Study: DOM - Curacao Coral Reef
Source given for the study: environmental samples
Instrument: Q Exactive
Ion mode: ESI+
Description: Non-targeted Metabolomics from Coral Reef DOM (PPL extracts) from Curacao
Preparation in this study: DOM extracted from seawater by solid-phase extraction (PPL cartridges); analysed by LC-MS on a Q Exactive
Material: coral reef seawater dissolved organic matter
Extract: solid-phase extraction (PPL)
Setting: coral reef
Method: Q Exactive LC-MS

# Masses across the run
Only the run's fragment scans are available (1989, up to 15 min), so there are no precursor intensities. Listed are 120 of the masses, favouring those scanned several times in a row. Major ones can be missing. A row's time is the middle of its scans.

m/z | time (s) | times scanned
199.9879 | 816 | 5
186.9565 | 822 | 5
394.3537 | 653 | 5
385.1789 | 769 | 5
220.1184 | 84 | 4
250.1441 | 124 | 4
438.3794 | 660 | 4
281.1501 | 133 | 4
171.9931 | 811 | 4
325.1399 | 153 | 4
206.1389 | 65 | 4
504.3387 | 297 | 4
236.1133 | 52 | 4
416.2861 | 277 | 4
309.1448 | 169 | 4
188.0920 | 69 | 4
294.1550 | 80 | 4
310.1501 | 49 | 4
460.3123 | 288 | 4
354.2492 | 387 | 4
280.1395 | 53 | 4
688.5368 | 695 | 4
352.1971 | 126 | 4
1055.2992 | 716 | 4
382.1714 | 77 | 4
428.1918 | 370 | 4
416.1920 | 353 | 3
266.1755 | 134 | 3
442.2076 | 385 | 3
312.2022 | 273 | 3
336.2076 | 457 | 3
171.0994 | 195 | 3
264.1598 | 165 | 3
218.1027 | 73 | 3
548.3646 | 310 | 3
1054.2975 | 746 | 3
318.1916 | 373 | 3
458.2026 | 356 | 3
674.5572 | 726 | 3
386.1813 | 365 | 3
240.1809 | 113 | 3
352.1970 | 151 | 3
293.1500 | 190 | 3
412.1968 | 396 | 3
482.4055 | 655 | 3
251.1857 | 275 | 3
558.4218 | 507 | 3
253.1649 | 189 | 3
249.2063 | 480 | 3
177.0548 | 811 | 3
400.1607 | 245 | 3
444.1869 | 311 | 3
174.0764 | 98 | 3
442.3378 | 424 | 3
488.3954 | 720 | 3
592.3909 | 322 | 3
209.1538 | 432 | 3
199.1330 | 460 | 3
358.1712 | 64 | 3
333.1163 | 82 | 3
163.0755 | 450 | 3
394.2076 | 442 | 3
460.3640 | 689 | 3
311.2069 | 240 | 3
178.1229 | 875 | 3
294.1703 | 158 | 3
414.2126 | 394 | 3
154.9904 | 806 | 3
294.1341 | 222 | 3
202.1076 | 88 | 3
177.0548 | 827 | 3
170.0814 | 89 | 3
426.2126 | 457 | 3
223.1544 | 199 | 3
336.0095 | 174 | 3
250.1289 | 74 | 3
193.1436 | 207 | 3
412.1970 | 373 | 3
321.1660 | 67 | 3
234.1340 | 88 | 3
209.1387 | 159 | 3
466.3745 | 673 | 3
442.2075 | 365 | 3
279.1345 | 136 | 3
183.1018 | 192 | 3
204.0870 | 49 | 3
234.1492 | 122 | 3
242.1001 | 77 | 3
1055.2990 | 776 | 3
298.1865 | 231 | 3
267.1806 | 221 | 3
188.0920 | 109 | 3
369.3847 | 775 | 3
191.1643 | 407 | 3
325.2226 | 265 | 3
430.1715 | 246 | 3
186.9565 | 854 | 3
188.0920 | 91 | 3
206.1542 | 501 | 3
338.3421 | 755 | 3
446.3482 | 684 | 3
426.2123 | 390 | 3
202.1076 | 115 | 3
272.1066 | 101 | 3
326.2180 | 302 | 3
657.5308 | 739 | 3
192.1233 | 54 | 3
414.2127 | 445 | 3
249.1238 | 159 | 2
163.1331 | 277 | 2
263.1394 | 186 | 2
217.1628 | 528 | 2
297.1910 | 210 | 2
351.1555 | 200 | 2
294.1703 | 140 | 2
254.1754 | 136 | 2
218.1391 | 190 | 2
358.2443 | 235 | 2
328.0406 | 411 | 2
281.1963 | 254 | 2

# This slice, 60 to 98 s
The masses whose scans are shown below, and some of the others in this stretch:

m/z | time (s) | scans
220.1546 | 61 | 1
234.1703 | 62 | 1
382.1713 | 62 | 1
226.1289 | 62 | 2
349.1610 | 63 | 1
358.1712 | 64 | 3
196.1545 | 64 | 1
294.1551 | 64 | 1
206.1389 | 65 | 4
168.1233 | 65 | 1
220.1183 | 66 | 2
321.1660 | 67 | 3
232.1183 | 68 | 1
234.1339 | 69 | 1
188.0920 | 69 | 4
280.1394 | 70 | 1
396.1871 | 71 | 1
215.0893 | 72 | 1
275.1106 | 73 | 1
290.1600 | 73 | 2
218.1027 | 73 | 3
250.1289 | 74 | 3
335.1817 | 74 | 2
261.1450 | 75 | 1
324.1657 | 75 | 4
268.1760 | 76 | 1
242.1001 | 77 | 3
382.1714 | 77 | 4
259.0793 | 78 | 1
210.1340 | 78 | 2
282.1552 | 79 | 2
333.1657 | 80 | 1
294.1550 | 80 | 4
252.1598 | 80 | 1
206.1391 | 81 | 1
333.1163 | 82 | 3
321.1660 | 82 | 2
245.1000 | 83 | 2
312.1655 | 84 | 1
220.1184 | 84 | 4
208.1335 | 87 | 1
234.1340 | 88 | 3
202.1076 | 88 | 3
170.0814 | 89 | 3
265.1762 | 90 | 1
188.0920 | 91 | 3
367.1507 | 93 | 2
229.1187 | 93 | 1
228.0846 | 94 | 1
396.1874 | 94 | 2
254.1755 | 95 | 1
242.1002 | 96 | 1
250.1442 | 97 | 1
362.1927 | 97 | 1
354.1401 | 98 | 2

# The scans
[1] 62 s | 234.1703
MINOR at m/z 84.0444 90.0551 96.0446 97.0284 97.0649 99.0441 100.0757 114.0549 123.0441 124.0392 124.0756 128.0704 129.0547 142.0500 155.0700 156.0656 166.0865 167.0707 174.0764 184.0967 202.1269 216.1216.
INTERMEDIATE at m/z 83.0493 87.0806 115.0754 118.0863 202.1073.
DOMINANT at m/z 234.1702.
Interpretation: Ion formula probably C11H24NO4+. Estimated probability 0.75.
Annotated peaks: m/z 83.0493 C5H7O+; m/z 84.0444 C4H6NO+; m/z 87.0806 C5H11O+ (loss of C6H13NO3); m/z 90.0551 C3H8NO2+ (loss of C8H16O2); m/z 96.0446 C5H6NO+; m/z 97.0284 C5H5O2+; m/z 97.0649 C6H9O+; m/z 99.0441 C5H7O2+; m/z 100.0757 C5H10NO+ (loss of C6H14O3); m/z 114.0549 C5H8NO2+; m/z 115.0754 C6H11O2+ (loss of C5H13NO2); m/z 118.0863 C5H12NO2+ (loss of C6H12O2); m/z 123.0441 C7H7O2+; m/z 124.0756 C7H10NO+; m/z 128.0704 C6H10NO2+; m/z 234.1702 precursor

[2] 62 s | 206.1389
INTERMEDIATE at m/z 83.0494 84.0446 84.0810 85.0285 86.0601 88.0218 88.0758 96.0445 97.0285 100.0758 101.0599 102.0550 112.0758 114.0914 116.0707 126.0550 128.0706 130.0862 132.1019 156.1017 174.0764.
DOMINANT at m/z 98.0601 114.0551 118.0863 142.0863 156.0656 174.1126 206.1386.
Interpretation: Composition C9H20NO4+; not identified further. Estimated probability 0.94.
Annotated peaks: m/z 83.0494 C5H7O+; m/z 84.0446 C4H6NO+; m/z 84.0810 C5H10N+ (loss of C4H10O4); m/z 85.0285 C4H5O2+; m/z 86.0601 C4H8NO+ (loss of C5H12O3); m/z 88.0758 C4H10NO+ (loss of C5H10O3); m/z 96.0445 C5H6NO+; m/z 97.0285 C5H5O2+; m/z 98.0601 C5H8NO+; m/z 100.0758 C5H10NO+ (loss of C4H10O3); m/z 101.0599 C5H9O2+ (loss of C4H11NO2); m/z 102.0550 C4H8NO2+ (loss of C5H12O2); m/z 112.0758 C6H10NO+; m/z 114.0914 C6H12NO+ (loss of C3H8O3); m/z 116.0707 C5H10NO2+ (loss of C4H10O2); m/z 118.0863 C5H12NO2+ (loss of C4H8O2); m/z 126.0550 C6H8NO2+; m/z 128.0706 C6H10NO2+; m/z 130.0862 C6H12NO2+ (loss of C3H8O2); m/z 132.1019 C6H14NO2+ (loss of C3H6O2); m/z 142.0863 C7H12NO2+; m/z 156.1017 C8H14NO2+; m/z 174.1126 C8H16NO3+ (loss of CH4O); m/z 206.1386 precursor

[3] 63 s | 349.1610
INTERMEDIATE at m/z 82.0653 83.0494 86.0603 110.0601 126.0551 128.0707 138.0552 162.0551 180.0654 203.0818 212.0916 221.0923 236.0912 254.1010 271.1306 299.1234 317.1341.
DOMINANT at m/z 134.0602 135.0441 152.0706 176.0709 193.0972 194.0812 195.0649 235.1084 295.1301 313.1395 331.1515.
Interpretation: Likely formula C14H24N2O8 ([M+H]+, ion C14H25N2O8+). Estimated probability 0.91.
Annotated peaks: m/z 82.0653 C5H8N+; m/z 83.0494 C5H7O+; m/z 86.0603 C4H8NO+; m/z 110.0601 C6H8NO+; m/z 126.0551 C6H8NO2+; m/z 128.0707 C6H10NO2+; m/z 134.0602 C8H8NO+; m/z 135.0441 C8H7O2+; m/z 138.0552 C7H8NO2+; m/z 152.0706 C8H10NO2+ (loss of C6H15NO6); m/z 162.0551 C9H8NO2+; m/z 176.0709 C10H10NO2+; m/z 180.0654 C9H10NO3+; m/z 203.0818 C11H11N2O2+; m/z 212.0916 C10H14NO4+ (loss of C4H11NO4); m/z 221.0923 C11H13N2O3+; m/z 235.1084 C12H15N2O3+; m/z 236.0912 C12H14NO4+; m/z 299.1234 C13H19N2O6+; m/z 313.1395 C14H21N2O6+ (loss of 2 H2O); m/z 317.1341 C13H21N2O7+ (loss of CH4O)

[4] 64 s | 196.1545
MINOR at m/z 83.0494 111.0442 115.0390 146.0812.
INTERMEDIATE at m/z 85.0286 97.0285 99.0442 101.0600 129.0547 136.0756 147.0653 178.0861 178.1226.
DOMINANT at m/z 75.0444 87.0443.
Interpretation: Likely formula C8H18O4 ([M+NH4]+, ion C8H22NO4+). Estimated probability 0.85.
Annotated peaks: m/z 75.0444 C3H7O2+; m/z 85.0286 C4H5O2+; m/z 87.0443 C4H7O2+; m/z 99.0442 C5H7O2+; m/z 101.0600 C5H9O2+

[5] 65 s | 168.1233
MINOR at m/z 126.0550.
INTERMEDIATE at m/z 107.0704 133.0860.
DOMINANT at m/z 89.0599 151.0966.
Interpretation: Likely Triethylene glycol, OCCOCCOCCO (C6H14O4, [M+NH4]+). Estimated probability 0.81.
Ranked candidates for C6H14O4 [M+NH4]+: Triethylene glycol, OCCOCCOCCO, p=81%; none of these, p=19%
Annotated peaks: m/z 89.0599 C4H9O2+ (*CCOCCO); m/z 107.0704 C4H11O3+ (*OCCOCCO); m/z 133.0860 C6H13O3+ (loss of H2O + NH3); m/z 151.0966 C6H15O4+ (loss of NH3)

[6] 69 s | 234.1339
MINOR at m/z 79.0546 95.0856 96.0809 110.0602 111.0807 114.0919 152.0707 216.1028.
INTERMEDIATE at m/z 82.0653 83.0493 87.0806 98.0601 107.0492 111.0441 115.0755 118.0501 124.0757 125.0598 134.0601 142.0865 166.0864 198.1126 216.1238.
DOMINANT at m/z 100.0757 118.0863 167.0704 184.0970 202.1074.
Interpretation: Likely formula C10H19NO5 ([M+H]+, ion C10H20NO5+). A better scan would help confirm this. Estimated probability 0.77.
Ranked candidates for C10H19NO5 [M+H]+: CC(O)C(NC(=O)CCCCCO)C(=O)O (in silico), p=10%; O=C(CCCCCCO)NC(CO)C(=O)O (in silico), p=3%; Hopantenic acid, CC(C)(CO)C(O)C(=O)NCCCC(=O)O, p=3%; none of these, p=84%
Annotated peaks: m/z 82.0653 C5H8N+ (loss of C5H12O5); m/z 83.0493 C5H7O+ (loss of C5H13NO4); m/z 87.0806 C5H11O+ (loss of C5H9NO4); m/z 95.0856 C7H11+ (loss of C3H9NO5); m/z 98.0601 C5H8NO+ (loss of C5H12O4); m/z 100.0757 C5H10NO+ (loss of C5H10O4); m/z 107.0492 C7H7O+; m/z 111.0441 C6H7O2+; m/z 114.0919 C6H12NO+ (loss of C4H8O4); m/z 115.0755 C6H11O2+ (loss of C4H9NO3); m/z 118.0501 C4H8NO3+ (loss of C6H12O2); m/z 118.0863 C5H12NO2+ (loss of C5H8O3); m/z 124.0757 C7H10NO+; m/z 125.0598 C7H9O2+; m/z 134.0601 C8H8NO+; m/z 142.0865 C7H12NO2+ (loss of C3H8O3); m/z 152.0707 C8H10NO2+; m/z 166.0864 C9H12NO2+; m/z 167.0704 C9H11O3+; m/z 184.0970 C9H14NO3+; m/z 198.1126 C10H16NO3+ (loss of 2 H2O); m/z 202.1074 C9H16NO4+ (loss of CH4O); m/z 216.1238 C10H18NO4+ (loss of H2O)

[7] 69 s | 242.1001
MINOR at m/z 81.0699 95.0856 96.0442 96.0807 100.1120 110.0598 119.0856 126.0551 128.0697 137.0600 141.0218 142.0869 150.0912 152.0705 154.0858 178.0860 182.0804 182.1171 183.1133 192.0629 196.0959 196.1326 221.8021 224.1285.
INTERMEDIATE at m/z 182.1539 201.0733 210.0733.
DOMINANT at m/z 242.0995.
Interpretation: Ion formula probably C9H17NNaO5+. Estimated probability 0.54.
Annotated peaks: m/z 81.0699 C6H9+ (loss of C3H8NNaO5); m/z 95.0856 C7H11+ (loss of C2H6NNaO5); m/z 96.0442 C5H6NO+; m/z 96.0807 C6H10N+ (loss of C3H7NaO5); m/z 100.1120 C6H14N+ (loss of C3H3NaO5); m/z 110.0598 C6H8NO+; m/z 119.0856 C9H11+; m/z 126.0551 C6H8NO2+; m/z 128.0697 C6H10NO2+ (loss of C3H7NaO3); m/z 137.0600 C8H9O2+; m/z 142.0869 C7H12NO2+ (loss of C2H5NaO3); m/z 150.0912 C9H12NO+; m/z 152.0705 C8H10NO2+; m/z 154.0858 C8H12NO2+; m/z 182.0804 C9H12NO3+; m/z 201.0733 C7H14NaO5+ (loss of C2H3N); m/z 210.0733 C8H13NNaO4+ (loss of CH4O); m/z 242.0995 precursor

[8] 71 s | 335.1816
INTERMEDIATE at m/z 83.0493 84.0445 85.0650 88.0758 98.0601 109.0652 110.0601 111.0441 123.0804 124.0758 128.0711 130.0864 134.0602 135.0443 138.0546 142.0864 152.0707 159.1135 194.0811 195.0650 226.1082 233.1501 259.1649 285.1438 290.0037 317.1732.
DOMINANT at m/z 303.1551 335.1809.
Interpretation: Ion formula probably C14H27N2O7+. This ion alone may not settle the call. Estimated probability 0.64.
Annotated peaks: m/z 83.0493 C5H7O+; m/z 84.0445 C4H6NO+; m/z 85.0650 C5H9O+; m/z 88.0758 C4H10NO+; m/z 98.0601 C5H8NO+; m/z 109.0652 C7H9O+; m/z 110.0601 C6H8NO+; m/z 111.0441 C6H7O2+; m/z 123.0804 C8H11O+; m/z 124.0758 C7H10NO+; m/z 128.0711 C6H10NO2+; m/z 130.0864 C6H12NO2+; m/z 134.0602 C8H8NO+; m/z 135.0443 C8H7O2+; m/z 138.0546 C7H8NO2+; m/z 142.0864 C7H12NO2+ (loss of C7H15NO5); m/z 152.0707 C8H10NO2+; m/z 159.1135 C7H15N2O2+ (loss of C7H12O5); m/z 226.1082 C11H16NO4+; m/z 233.1501 C10H21N2O4+ (loss of C4H6O3); m/z 259.1649 C12H23N2O4+ (loss of C2H4O3); m/z 285.1438 C13H21N2O5+; m/z 303.1551 C13H23N2O6+ (loss of CH4O); m/z 335.1809 precursor

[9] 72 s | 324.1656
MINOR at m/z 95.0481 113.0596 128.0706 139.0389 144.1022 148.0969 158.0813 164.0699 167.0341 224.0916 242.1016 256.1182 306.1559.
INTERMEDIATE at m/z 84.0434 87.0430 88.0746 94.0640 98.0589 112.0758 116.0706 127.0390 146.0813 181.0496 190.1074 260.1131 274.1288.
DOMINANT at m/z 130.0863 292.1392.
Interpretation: Tentative formulas, best first: C13H26NO8+ 0.87. Under C13H26NO8+: assigned product ions: 292.1392 C12H22NO7+, 274.1288 C12H20NO6+, 260.1131 C11H18NO6+, 256.1182 C12H18NO5+, 242.1016 C11H16NO5+, 190.1074 C8H16NO4+, 167.0341 C8H7O4+, 164.0699 C9H10NO2+, 158.0813 C7H12NO3+, 148.0969 C6H14NO3+, 146.0813 C6H12NO3+, 130.0863 C6H12NO2+, 127.0390 C6H7O3+, 116.0706 C5H10NO2+, 113.0596 C6H9O2+, 112.0758 C6H10NO+. Losses from the precursor: CH4O to 292.1392.

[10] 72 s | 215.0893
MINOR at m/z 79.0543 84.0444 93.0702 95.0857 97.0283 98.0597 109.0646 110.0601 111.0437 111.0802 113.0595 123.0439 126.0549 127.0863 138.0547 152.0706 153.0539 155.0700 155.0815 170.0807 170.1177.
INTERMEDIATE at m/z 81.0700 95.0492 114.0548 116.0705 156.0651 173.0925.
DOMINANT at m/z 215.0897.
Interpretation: Likely formula C8H16O5 ([M+Na]+, ion C8H16NaO5+).

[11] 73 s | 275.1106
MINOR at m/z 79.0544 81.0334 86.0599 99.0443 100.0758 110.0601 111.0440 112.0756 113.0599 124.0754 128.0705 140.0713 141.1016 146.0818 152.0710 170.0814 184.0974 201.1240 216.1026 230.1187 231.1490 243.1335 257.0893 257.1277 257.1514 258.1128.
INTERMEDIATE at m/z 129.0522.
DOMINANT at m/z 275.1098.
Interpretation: Losses from the precursor: C6H10O4 to 129.0522. By mass alone: 170.0814 C8H12NO3+, 152.0710 C8H10NO2+, 128.0705 C6H10NO2+, 124.0754 C7H10NO+, 113.0599 C6H9O2+, 112.0756 C6H10NO+, 111.0440 C6H7O2+, 110.0601 C6H8NO+, 100.0758 C5H10NO+, 99.0443 C5H7O2+, 86.0599 C4H8NO+, 81.0334 C5H5O+, 79.0544 C6H7+.

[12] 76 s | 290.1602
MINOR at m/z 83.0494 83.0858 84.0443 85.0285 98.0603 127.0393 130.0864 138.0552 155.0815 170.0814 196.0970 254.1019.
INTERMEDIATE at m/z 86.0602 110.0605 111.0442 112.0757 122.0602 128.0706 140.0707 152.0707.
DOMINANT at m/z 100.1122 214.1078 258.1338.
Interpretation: Likely formula C13H23NO6 ([M+H]+, ion C13H24NO6+). Estimated probability 0.86.
Annotated peaks: m/z 83.0494 C5H7O+; m/z 84.0443 C4H6NO+; m/z 86.0602 C4H8NO+; m/z 100.1122 C6H14N+ (loss of C7H10O6); m/z 110.0605 C6H8NO+ (loss of C7H16O5); m/z 111.0442 C6H7O2+ (loss of C7H17NO4); m/z 112.0757 C6H10NO+ (loss of C7H14O5); m/z 122.0602 C7H8NO+; m/z 128.0706 C6H10NO2+ (loss of C7H14O4); m/z 138.0552 C7H8NO2+; m/z 140.0707 C7H10NO2+ (loss of C6H14O4); m/z 152.0707 C8H10NO2+; m/z 214.1078 C10H16NO4+ (loss of C3H8O2); m/z 258.1338 C12H20NO5+ (loss of CH4O)

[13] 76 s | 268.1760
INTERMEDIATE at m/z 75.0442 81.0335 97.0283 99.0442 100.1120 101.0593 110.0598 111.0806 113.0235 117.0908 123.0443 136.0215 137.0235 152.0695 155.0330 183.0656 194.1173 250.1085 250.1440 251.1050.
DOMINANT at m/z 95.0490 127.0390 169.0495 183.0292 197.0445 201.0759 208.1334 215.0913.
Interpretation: Ion formula probably C11H26NO6+. The call may need more than this one scan.

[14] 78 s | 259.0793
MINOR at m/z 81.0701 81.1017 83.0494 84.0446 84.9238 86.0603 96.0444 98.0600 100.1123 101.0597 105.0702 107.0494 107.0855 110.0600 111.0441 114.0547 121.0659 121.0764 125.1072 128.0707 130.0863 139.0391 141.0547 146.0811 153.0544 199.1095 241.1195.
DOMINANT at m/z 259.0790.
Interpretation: Ion formula probably C9H16NaO7+. This ion alone may not settle the call.

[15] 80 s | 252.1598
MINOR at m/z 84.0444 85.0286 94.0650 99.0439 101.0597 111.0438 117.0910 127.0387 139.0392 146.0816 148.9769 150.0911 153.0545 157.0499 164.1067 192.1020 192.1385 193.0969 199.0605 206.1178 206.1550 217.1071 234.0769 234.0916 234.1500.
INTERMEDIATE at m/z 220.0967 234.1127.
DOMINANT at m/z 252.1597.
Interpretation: Ion formula probably C14H22NO3+. A better scan would help confirm this.

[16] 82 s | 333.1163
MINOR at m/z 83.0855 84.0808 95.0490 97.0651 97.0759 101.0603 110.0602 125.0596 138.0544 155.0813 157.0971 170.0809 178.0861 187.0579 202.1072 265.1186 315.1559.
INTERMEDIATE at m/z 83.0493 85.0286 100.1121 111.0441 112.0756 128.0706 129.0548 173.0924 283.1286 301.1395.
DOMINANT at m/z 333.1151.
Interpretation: By mass alone: 173.0924 C7H13N2O3+, 170.0809 C8H12NO3+, 157.0971 C7H13N2O2+, 155.0813 C7H11N2O2+, 129.0548 C6H9O3+, 128.0706 C6H10NO2+, 125.0596 C7H9O2+, 112.0756 C6H10NO+, 111.0441 C6H7O2+, 110.0602 C6H8NO+, 100.1121 C6H14N+, 97.0759 C5H9N2+, 97.0651 C6H9O+, 95.0490 C6H7O+, 85.0286 C4H5O2+, 84.0808 C5H10N+, 83.0855 C6H11+, 83.0493 C5H7O+.

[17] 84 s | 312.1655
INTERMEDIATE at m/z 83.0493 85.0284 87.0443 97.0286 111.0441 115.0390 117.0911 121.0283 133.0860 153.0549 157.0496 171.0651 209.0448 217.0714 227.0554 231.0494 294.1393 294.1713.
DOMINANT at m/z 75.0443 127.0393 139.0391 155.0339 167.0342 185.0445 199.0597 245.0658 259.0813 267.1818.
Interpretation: Composition C12H26NO8+; not identified further. This ion alone may not settle the call. Estimated probability 0.93.
Annotated peaks: m/z 75.0443 C3H7O2+; m/z 83.0493 C5H7O+; m/z 85.0284 C4H5O2+; m/z 87.0443 C4H7O2+; m/z 97.0286 C5H5O2+; m/z 111.0441 C6H7O2+; m/z 115.0390 C5H7O3+; m/z 117.0911 C6H13O2+ (loss of C6H13NO6); m/z 121.0283 C7H5O2+; m/z 127.0393 C6H7O3+; m/z 133.0860 C6H13O3+ (loss of C6H13NO5); m/z 139.0391 C7H7O3+; m/z 153.0549 C8H9O3+; m/z 155.0339 C7H7O4+; m/z 157.0496 C7H9O4+; m/z 167.0342 C8H7O4+; m/z 171.0651 C8H11O4+; m/z 199.0597 C9H11O5+; m/z 217.0714 C9H13O6+

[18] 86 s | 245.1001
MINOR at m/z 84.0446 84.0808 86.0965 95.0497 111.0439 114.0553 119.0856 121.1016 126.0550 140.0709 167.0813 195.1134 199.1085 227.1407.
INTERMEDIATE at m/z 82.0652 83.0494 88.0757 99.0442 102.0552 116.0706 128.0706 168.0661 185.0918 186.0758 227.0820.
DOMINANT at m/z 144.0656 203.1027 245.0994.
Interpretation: Ion formula probably C9H18NaO6+. The call may need more than this one scan.

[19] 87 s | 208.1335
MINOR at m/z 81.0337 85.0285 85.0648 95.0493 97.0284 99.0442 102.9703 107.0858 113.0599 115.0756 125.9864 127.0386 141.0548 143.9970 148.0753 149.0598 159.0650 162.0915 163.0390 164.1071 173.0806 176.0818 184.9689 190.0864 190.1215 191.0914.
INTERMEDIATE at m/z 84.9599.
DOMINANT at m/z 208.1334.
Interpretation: Ion formula probably C12H18NO2+. A better scan would help confirm this.

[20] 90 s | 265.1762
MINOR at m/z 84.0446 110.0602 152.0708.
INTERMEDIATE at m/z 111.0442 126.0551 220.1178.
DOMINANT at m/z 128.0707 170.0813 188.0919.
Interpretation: Likely formula C11H21NO5 ([M+NH4]+, ion C11H25N2O5+). Estimated probability 0.84.
Annotated peaks: m/z 111.0442 C6H7O2+; m/z 126.0551 C6H8NO2+; m/z 128.0707 C6H10NO2+; m/z 170.0813 C8H12NO3+; m/z 188.0919 C8H14NO4+; m/z 220.1178 C9H18NO5+ (loss of C2H7N)

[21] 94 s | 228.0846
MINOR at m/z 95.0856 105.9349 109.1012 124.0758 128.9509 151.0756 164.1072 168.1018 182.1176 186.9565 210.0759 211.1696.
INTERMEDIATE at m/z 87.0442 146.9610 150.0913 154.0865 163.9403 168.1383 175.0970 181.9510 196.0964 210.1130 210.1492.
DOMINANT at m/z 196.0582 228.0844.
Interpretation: Likely formula C8H15NO5 ([M+Na]+, ion C8H15NNaO5+). Estimated probability 0.78.
Annotated peaks: m/z 87.0442 C4H7O2+ (loss of C4H8NNaO3); m/z 95.0856 C7H11+ (loss of CH4NNaO5); m/z 154.0865 C8H12NO2+; m/z 175.0970 C8H15O4+ (loss of NNaO); m/z 196.0582 C7H11NNaO4+ (loss of CH4O); m/z 228.0844 precursor

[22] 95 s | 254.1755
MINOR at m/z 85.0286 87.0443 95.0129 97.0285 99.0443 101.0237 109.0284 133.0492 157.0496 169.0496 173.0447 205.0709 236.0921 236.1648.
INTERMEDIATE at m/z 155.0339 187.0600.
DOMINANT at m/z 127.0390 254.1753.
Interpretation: Ion formula probably C14H24NO3+. Estimated probability 0.65.
Annotated peaks: m/z 85.0286 C4H5O2+ (loss of C10H19NO); m/z 87.0443 C4H7O2+ (loss of C10H17NO); m/z 95.0129 C5H3O2+ (loss of C9H21NO); m/z 99.0443 C5H7O2+ (loss of C9H17NO); m/z 101.0237 C4H5O3+ (loss of C10H19N); m/z 109.0284 C6H5O2+ (loss of C8H19NO); m/z 127.0390 C6H7O3+ (loss of C8H17N); m/z 254.1753 precursor

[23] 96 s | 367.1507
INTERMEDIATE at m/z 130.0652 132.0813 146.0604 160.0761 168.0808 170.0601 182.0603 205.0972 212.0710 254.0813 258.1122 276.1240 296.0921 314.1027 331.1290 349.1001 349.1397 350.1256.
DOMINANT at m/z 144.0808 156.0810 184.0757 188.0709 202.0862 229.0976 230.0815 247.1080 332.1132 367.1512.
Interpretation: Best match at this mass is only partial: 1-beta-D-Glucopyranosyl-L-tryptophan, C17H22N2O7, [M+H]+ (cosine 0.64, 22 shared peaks). Tentative formulas, best first: C17H23N2O7+ 0.92. If right, neutral C17H22N2O7, [M+H]+. Under C17H23N2O7+: peaks explained: 349.1397 C17H21N2O6+, 332.1132 C17H18NO6+, 331.1290 C17H19N2O5+, 314.1027 C17H16NO5+, 296.0921 C17H14NO4+, 276.1240 C15H18NO4+, 258.1122 C15H16NO3+, 254.0813 C15H12NO3+, 247.1080 C13H15N2O3+, 230.0815 C13H12NO3+, 229.0976 C13H13N2O2+, 205.0972 C11H13N2O2+, 202.0862 C12H12NO2+, 188.0709 C11H10NO2+, 184.0757 C12H10NO+, 182.0603 C12H8NO+, 170.0601 C11H8NO+, 168.0808 C12H10N+, 160.0761 C10H10NO+, 156.0810 C11H10N+, 146.0604 C9H8NO+, 144.0808 C10H10N+, 132.0813 C9H10N+, 130.0652 C9H8N+. Losses from the precursor: H2O to 349.1397, H2O + NH3 to 332.1132, 2 H2O to 331.1290, C6H10O5 to 205.0972.

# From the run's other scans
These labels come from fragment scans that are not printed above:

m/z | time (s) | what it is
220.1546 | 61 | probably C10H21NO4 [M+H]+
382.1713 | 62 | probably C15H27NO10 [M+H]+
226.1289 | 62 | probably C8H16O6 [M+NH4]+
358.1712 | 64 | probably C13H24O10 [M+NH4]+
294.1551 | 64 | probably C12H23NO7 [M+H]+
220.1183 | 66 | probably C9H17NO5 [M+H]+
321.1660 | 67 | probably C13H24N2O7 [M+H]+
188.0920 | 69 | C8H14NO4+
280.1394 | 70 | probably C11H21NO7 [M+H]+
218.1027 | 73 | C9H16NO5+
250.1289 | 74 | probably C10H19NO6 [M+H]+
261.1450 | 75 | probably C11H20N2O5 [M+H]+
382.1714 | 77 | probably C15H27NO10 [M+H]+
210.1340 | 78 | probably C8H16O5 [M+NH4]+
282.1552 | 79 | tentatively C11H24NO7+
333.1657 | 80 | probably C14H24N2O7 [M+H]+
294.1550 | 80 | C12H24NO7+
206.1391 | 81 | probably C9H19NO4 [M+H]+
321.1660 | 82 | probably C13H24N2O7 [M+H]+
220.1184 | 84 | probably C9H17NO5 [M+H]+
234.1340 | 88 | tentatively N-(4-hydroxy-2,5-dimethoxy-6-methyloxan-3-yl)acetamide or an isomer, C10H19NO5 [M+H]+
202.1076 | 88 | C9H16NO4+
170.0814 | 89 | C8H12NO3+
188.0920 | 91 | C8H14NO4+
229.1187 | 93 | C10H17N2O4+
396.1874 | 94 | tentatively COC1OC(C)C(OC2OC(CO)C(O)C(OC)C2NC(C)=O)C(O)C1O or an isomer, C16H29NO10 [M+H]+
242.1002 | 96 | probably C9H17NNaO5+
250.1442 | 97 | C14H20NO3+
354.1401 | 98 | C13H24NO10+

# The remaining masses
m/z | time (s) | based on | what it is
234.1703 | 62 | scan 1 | tentatively C11H24NO4+
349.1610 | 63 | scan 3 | probably C14H24N2O8 [M+H]+
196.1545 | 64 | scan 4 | probably C8H18O4 [M+NH4]+
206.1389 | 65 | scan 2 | C9H20NO4+
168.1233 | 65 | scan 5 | likely Triethylene glycol, C6H14O4 [M+NH4]+, usually a lab contaminant
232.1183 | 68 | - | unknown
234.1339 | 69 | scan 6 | probably C10H19NO5 [M+H]+
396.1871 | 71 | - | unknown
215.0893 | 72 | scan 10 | probably C8H16O5 [M+Na]+
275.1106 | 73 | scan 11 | unknown
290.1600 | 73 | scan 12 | probably C13H23NO6 [M+H]+
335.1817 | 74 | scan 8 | tentatively C14H27N2O7+
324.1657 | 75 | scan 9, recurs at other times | unknown (perhaps background, or a peak's tail)
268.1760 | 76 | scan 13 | tentatively C11H26NO6+
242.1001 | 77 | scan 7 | tentatively C9H17NNaO5+
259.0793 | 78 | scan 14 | tentatively C9H16NaO7+
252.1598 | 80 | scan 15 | tentatively C14H22NO3+
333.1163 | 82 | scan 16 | unknown
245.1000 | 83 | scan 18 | tentatively C9H18NaO6+
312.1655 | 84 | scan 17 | probably C12H26NO8+
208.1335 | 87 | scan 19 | tentatively C12H18NO2+
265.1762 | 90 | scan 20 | probably C11H21NO5 [M+NH4]+
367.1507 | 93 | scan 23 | unknown
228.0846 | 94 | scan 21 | probably C8H15NO5 [M+Na]+
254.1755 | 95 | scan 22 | tentatively C14H24NO3+
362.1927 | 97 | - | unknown